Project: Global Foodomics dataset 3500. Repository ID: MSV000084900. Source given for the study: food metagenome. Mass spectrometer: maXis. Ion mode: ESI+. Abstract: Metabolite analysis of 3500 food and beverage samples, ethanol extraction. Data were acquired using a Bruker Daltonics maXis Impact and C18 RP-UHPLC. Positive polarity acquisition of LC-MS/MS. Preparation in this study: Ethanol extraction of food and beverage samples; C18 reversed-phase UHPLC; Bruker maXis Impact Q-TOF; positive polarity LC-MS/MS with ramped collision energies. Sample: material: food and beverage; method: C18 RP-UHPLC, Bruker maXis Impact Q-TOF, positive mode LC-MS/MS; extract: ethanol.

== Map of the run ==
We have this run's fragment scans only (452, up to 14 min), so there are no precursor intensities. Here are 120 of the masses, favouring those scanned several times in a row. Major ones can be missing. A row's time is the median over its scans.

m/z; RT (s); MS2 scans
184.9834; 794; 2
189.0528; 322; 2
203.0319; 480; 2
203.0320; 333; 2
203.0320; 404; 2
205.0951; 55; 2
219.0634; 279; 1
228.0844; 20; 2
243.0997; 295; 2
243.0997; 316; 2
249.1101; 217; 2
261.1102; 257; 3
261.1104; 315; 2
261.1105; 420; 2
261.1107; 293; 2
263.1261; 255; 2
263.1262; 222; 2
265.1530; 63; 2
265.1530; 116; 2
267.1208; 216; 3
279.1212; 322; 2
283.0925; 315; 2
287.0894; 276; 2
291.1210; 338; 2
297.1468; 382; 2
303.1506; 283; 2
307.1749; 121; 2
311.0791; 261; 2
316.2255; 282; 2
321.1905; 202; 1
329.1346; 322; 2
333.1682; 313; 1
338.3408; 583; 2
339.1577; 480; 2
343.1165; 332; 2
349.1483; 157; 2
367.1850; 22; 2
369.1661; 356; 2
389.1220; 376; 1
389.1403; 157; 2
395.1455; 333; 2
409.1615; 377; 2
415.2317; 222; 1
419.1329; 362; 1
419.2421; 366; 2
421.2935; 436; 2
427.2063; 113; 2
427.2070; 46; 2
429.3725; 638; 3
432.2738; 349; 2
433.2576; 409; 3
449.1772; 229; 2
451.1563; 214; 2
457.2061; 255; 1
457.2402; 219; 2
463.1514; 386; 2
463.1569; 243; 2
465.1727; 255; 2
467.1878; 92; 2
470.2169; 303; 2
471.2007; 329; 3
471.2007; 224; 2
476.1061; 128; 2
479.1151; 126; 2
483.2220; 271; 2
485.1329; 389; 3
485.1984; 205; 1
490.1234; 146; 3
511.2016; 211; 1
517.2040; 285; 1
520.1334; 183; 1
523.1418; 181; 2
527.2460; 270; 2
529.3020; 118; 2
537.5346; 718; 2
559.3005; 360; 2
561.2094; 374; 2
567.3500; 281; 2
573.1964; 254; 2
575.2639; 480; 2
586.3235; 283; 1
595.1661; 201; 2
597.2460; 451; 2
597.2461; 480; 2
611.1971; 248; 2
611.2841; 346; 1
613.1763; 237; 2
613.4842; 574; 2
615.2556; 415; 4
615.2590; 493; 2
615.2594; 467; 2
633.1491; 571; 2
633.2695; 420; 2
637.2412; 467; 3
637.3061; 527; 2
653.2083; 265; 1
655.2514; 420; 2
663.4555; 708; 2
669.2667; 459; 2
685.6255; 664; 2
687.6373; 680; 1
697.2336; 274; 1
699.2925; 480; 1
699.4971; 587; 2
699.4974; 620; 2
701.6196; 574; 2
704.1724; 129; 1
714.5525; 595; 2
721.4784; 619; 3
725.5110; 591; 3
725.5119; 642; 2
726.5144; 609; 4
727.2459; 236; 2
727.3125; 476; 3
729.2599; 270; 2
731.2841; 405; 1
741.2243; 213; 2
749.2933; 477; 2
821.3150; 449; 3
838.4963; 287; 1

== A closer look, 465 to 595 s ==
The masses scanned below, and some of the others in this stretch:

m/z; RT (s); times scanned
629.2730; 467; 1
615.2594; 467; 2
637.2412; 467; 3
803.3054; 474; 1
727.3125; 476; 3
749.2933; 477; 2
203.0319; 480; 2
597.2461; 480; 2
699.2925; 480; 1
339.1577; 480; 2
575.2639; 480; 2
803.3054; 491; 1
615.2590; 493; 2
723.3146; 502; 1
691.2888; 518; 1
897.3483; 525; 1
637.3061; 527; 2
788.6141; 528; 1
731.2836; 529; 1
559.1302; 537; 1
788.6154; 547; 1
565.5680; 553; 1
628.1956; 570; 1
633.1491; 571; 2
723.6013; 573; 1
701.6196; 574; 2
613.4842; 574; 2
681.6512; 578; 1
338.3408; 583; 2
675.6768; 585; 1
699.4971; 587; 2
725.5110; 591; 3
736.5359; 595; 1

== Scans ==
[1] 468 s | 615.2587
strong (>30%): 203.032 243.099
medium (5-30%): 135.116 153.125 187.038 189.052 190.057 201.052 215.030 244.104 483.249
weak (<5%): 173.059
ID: Candidate ion formulas, none certain: C27H44NaO14+, score 0.36; C29H43O14+, score 0.16; C36H39O9+, score 0.16.

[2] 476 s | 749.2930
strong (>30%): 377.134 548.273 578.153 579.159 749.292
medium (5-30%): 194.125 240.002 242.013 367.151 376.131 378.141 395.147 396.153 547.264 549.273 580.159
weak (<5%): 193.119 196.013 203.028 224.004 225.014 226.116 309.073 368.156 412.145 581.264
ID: Tentatively CC(=CCOc1c2c(cc3occc13)OC1(C=C2)OC(CCC(C)=CCOc2c3ccoc3cc3oc(=O)ccc23)C(C)(C)O1)CCC(O)C(C)(C)O or a related isomer (C42H46O11, [M+Na]+). Class: Coumarins and derivatives.
Ranked candidates for C42H46O11 [M+Na]+:
- 0.37 CC(=CCOc1c2c(cc3occc13)OC1(C=C2)OC(CCC(C)=CCOc2c3ccoc3cc3oc(=O)ccc23)C(C)(C)O1)CCC(O)C(C)(C)O
- 0.19 Paradisin A, CC(=CCOc1c2ccoc2cc2oc(=O)ccc12)CCC(OC(C)(C)C(O)CCC(C)=CCOc1c2ccoc2cc2oc(=O)ccc12)C(C)(C)O
- 0.04 CC(=CCOc1c2c(cc3ccoc13)OC1(C=C2)OC(CCC(C)=CCOc2c3ccoc3cc3oc(=O)ccc23)C(C)(C)O1)CCC(O)C(C)(C)O
- 0.40 none of these

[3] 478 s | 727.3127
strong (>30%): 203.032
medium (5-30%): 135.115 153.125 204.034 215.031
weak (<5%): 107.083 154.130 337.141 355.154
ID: Elutes with scan 2, and the two masses fit one molecule, C42H46O11, as [M+Na]+ there and [M+H]+ here. That would make the ion C42H47O11+.
Peak formulas, by exact mass:
- 215.031 C12H7O4+
- 203.032 C11H7O4+
- 153.125 C10H17O+
- 135.115 C10H15+

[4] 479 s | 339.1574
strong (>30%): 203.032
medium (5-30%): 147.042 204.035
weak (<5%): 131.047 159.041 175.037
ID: [M+H]+ of C21H22O4, probably Bergamottin, CC(C)=CCCC(C)=CCOc1c2ccoc2cc2oc(=O)ccc12.
Peak formulas, by exact mass:
- 203.032 C11H7O4+
- 159.041 C10H7O2+
- 147.042 C9H7O2+
Ranked candidates for C21H22O4 [M+H]+:
- 0.72 Bergamottin, CC(C)=CCCC(C)=CCOc1c2ccoc2cc2oc(=O)ccc12
- 0.28 none of these

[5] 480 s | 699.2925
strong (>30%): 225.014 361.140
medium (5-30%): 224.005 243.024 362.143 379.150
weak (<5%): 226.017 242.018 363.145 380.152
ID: Elutes with scan 4, and together they fit one molecule, C21H22O4, as [M+H]+ there and [2M+Na]+ here. The ion is then C42H44NaO8+.

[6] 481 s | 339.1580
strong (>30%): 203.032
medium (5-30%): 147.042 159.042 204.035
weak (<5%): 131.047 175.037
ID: [M+H]+ of C21H22O4, probably Bergamottin, CC(C)=CCCC(C)=CCOc1c2ccoc2cc2oc(=O)ccc12.
Peak formulas, by exact mass:
- 203.032 C11H7O4+
- 159.042 C10H7O2+
- 147.042 C9H7O2+
Ranked candidates for C21H22O4 [M+H]+:
- 0.72 Bergamottin, CC(C)=CCCC(C)=CCOc1c2ccoc2cc2oc(=O)ccc12
- 0.28 none of these

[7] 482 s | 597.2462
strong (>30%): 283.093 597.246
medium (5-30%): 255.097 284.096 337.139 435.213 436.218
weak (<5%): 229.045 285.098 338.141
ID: Ion C34H38NaO8+, likely [M+Na]+ of C34H38O8; structure open. Class: Coumarins and derivatives.

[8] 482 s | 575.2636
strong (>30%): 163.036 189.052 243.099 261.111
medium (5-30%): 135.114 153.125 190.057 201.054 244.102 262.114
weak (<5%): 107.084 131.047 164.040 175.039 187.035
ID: Elutes with scan 7, and the two masses fit one molecule, C34H38O8, as [M+Na]+ there and [M+H]+ here. The ion is then C34H39O8+.
Peak formulas, by exact mass:
- 261.111 C15H17O4+
- 243.099 C15H15O3+
- 201.054 C12H9O3+
- 189.052 C11H9O3+
- 163.036 C9H7O3+
- 153.125 C10H17O+
- 135.114 C10H15+

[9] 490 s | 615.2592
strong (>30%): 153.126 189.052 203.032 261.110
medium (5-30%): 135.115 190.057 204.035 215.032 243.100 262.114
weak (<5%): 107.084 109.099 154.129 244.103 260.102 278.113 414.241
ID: Candidate ion formulas, none certain: C27H44NaO14+, score 0.18.

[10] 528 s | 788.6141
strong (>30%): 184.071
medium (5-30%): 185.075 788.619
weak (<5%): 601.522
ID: Ion C44H87NO8P+, likely [M+H]+ of C44H86NO8P; structure open. Class: Glycerophospholipids.
Peak formulas, by exact mass:
- 184.071 C5H15NO4P+

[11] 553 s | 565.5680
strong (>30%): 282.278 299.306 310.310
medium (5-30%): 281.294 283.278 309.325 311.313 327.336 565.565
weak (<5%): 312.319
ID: Tentatively N-[2-(hexadecanoylamino)ethyl]octadecanamide, CCCCCCCCCCCCCCCCCC(=O)NCCNC(=O)CCCCCCCCCCCCCCC or a related isomer (C36H72N2O2, [M+H]+). Class: Fatty Acyls.
Peak formulas, by exact mass:
- 565.565 C36H73N2O2+ precursor
- 327.336 C20H43N2O+
- 310.310 C20H40NO+
- 309.325 C20H41N2+
- 282.278 C18H36NO+
- 281.294 C18H37N2+
Ranked candidates for C36H72N2O2 [M+H]+:
- 0.43 N-[2-(hexadecanoylamino)ethyl]octadecanamide, CCCCCCCCCCCCCCCCCC(=O)NCCNC(=O)CCCCCCCCCCCCCCC
- 0.57 none of these

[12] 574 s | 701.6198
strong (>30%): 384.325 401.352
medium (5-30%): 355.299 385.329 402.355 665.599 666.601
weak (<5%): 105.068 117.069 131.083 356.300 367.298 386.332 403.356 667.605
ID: Ion formula probably C44H81N2O4+. Class: Fatty Acyls.
Peak formulas, by exact mass:
- 401.352 C26H45N2O+
- 384.325 C26H42NO+
- 355.299 C25H39O+
- 131.083 C10H11+
Ranked candidates for C44H80N2O4 [M+H]+:
- 0.28 CCCCCCC(O)CCCCCCCCCCC(=O)NCc1cccc(CNC(=O)CCCCCCCCCCC(O)CCCCCC)c1
- 0.17 CCCCCCC(O)CCCCCCCCCCC(=O)NCc1ccc(CNC(=O)CCCCCCCCCCC(O)CCCCCC)cc1
- 0.03 CCCCCCCC(O)CCCCCCCCCC(=O)NCc1cccc(CNC(=O)CCCCCCCCCC(O)CCCCCCC)c1
- 0.52 none of these

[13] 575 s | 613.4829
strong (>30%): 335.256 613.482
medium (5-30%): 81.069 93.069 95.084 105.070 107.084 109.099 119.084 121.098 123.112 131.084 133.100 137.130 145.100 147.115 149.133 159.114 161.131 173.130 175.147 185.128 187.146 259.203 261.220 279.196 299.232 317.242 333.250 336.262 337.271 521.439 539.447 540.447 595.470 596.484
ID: Ion C39H65O5+, likely [M+H]+ of C39H64O5; structure open. Class: Glycerolipids.
Peak formulas, by exact mass:
- 613.482 C39H65O5+ precursor
- 595.470 C39H63O4+ (loss of H2O)
- 337.271 C21H37O3+
- 335.256 C21H35O3+
- 333.250 C25H33+
- 317.242 C21H33O2+
- 299.232 C21H31O+
- 261.220 C18H29O+
- 259.203 C18H27O+
- 187.146 C14H19+
- 185.128 C14H17+
- 175.147 C13H19+
- 173.130 C13H17+
- 161.131 C12H17+
- 159.114 C12H15+
- 147.115 C11H15+
- 145.100 C11H13+
- 137.130 C10H17+
- 133.100 C10H13+
- 131.084 C10H11+
- 119.084 C9H11+
- 109.099 C8H13+
- 107.084 C8H11+
- 105.070 C8H9+
- 95.084 C7H11+
- 93.069 C7H9+
- 81.069 C6H9+

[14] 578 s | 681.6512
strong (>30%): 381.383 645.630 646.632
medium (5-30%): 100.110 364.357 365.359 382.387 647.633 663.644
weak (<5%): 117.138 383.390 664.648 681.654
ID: Tentatively CCCCCCC(O)CCCCCCCCCCC(=O)NCCCCCCNC(=O)CCCCCCCCCCC(O)CCCCCC or a related isomer (C42H84N2O4, [M+H]+). Class: Fatty Acyls.
Peak formulas, by exact mass:
- 381.383 C24H49N2O+
- 364.357 C24H46NO+
- 100.110 C6H14N+

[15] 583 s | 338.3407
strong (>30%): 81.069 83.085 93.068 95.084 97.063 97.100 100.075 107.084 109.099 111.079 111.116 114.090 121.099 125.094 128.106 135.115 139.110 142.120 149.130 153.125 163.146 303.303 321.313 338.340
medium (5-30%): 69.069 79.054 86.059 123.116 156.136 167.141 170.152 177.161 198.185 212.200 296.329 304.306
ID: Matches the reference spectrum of FA 22:1 amide: C22H43NO, ion [M+H]+. (fatty acid amide).
Peak formulas, by exact mass:
- 338.340 C22H44NO+ precursor
- 321.313 C22H41O+ (loss of NH3)
- 303.303 C22H39+ (loss of H2O + NH3)
- 212.200 C13H26NO+
- 198.185 C12H24NO+
- 177.161 C13H21+
- 170.152 C10H20NO+
- 167.141 C11H19O+
- 163.146 C12H19+
- 156.136 C9H18NO+
- 153.125 C10H17O+
- 149.130 C11H17+
- 142.120 C8H16NO+
- 139.110 C9H15O+
- 135.115 C10H15+
- 128.106 C7H14NO+
- 125.094 C8H13O+
- 123.116 C9H15+
- 121.099 C9H13+
- 114.090 C6H12NO+
- 111.116 C8H15+
- 111.079 C7H11O+
- 109.099 C8H13+
- 107.084 C8H11+
- 100.075 C5H10NO+
- 97.100 C7H13+
- 97.063 C6H9O+
- 95.084 C7H11+
- 93.068 C7H9+
- 86.059 C4H8NO+
- 83.085 C6H11+
- 81.069 C6H9+
- 69.069 C5H9+

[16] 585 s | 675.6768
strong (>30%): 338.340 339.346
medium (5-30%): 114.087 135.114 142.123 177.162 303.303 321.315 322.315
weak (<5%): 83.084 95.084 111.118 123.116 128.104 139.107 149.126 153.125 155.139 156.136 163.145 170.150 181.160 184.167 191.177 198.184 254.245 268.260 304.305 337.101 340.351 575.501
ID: Appears at about the same time as scan 15, and the two masses fit one molecule, C22H43NO, as [M+H]+ there and [2M+H]+ here. That would make the ion C44H87N2O2+.
Peak formulas, by exact mass:
- 338.340 C22H44NO+
- 321.315 C22H41O+
- 303.303 C22H39+
- 191.177 C14H23+
- 177.162 C13H21+
- 170.150 C10H20NO+
- 163.145 C12H19+
- 156.136 C9H18NO+
- 149.126 C6H17N2O2+
- 135.114 C10H15+
- 128.104 C7H14NO+
- 95.084 C7H11+
- 83.084 C6H11+

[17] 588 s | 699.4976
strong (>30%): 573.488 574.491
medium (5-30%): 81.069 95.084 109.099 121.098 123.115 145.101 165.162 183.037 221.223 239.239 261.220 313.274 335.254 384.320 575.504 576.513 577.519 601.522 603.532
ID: Ion formula C39H72O8P+; adduct and structure open.

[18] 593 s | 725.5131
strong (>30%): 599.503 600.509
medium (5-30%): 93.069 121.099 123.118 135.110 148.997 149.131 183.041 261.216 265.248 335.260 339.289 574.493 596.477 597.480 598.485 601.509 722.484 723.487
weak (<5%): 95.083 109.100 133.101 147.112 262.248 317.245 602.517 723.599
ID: Ion C41H74O8P+, likely [M+H]+ of C41H73O8P; structure open.
Peak formulas, by exact mass:
- 339.289 C21H39O3+
- 317.245 C21H33O2+
- 265.248 C18H33O+
- 261.216 C18H29O+
- 149.131 C11H17+
- 148.997 C4H6O4P+
- 121.099 C9H13+
- 109.100 C8H13+
- 95.083 C7H11+
- 93.069 C7H9+

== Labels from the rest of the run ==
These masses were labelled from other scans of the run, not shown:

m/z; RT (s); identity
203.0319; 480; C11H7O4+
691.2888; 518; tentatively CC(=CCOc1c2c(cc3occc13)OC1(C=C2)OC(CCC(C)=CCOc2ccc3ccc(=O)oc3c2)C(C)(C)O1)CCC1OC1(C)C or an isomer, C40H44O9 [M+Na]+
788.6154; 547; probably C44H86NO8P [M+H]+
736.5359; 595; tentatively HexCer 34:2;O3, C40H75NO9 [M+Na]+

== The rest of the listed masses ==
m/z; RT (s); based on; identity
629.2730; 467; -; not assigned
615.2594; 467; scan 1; not assigned
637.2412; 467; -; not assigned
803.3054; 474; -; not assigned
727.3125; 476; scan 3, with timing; probably [M+H]+ of the molecule that gives 749.2933 (C42H46O11)
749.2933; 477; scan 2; tentatively CC(=CCOc1c2c(cc3occc13)OC1(C=C2)OC(CCC(C)=CCOc2c3ccoc3cc3oc(=O)ccc23)C(C)(C)O1)CCC(O)C(C)(C)O or an isomer, C42H46O11 [M+Na]+
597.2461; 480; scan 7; probably C34H38O8 [M+Na]+
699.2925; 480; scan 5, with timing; probably [2M+Na]+ of the molecule that gives 339.1577 (likely Bergamottin)
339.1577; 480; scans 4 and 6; likely Bergamottin, C21H22O4 [M+H]+
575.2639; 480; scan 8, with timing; probably [M+H]+ of the molecule that gives 597.2461 (C34H38O8)
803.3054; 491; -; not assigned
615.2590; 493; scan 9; not assigned
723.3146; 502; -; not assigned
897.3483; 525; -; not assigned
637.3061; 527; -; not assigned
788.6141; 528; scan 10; probably C44H86NO8P [M+H]+
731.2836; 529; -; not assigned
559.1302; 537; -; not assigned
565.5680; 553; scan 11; tentatively N-[2-(hexadecanoylamino)ethyl]octadecanamide or an isomer, C36H72N2O2 [M+H]+, usually a lab contaminant
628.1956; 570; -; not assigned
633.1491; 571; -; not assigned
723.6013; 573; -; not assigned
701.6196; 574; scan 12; tentatively C44H81N2O4+
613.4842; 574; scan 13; probably C39H64O5 [M+H]+
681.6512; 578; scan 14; tentatively CCCCCCC(O)CCCCCCCCCCC(=O)NCCCCCCNC(=O)CCCCCCCCCCC(O)CCCCCC or an isomer, C42H84N2O4 [M+H]+, usually a lab contaminant
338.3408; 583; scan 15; putatively FA 22:1 amide, C22H43NO [M+H]+, usually a lab contaminant
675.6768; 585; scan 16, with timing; probably [2M+H]+ of the molecule that gives 338.3408 (putatively FA 22:1 amide), usually a lab contaminant
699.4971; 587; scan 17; probably C39H72O8P+
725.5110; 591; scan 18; probably C41H73O8P [M+H]+

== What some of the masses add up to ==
- At 477 s, 2 masses probably come from one molecule, tentatively CC(=CCOc1c2c(cc3occc13)OC1(C=C2)OC(CCC(C)=CCOc2c3ccoc3cc3oc(=O)ccc23)C(C)(C)O1)CCC(O)C(C)(C)O or an isomer (C42H46O11): 749.2933 [M+Na]+ and 727.3125 [M+H]+.
- At 480 s, 2 masses probably come from one molecule, C34H38O8: 597.2461 [M+Na]+ and 575.2639 [M+H]+.
- At 480 s, 2 masses probably come from one molecule, likely Bergamottin (C21H22O4): 339.1577 [M+H]+ and 699.2925 [2M+Na]+.
- At 583 s, 2 masses probably come from one molecule, putatively FA 22:1 amide (C22H43NO), usually a lab contaminant: 338.3408 [M+H]+ and 675.6768 [2M+H]+.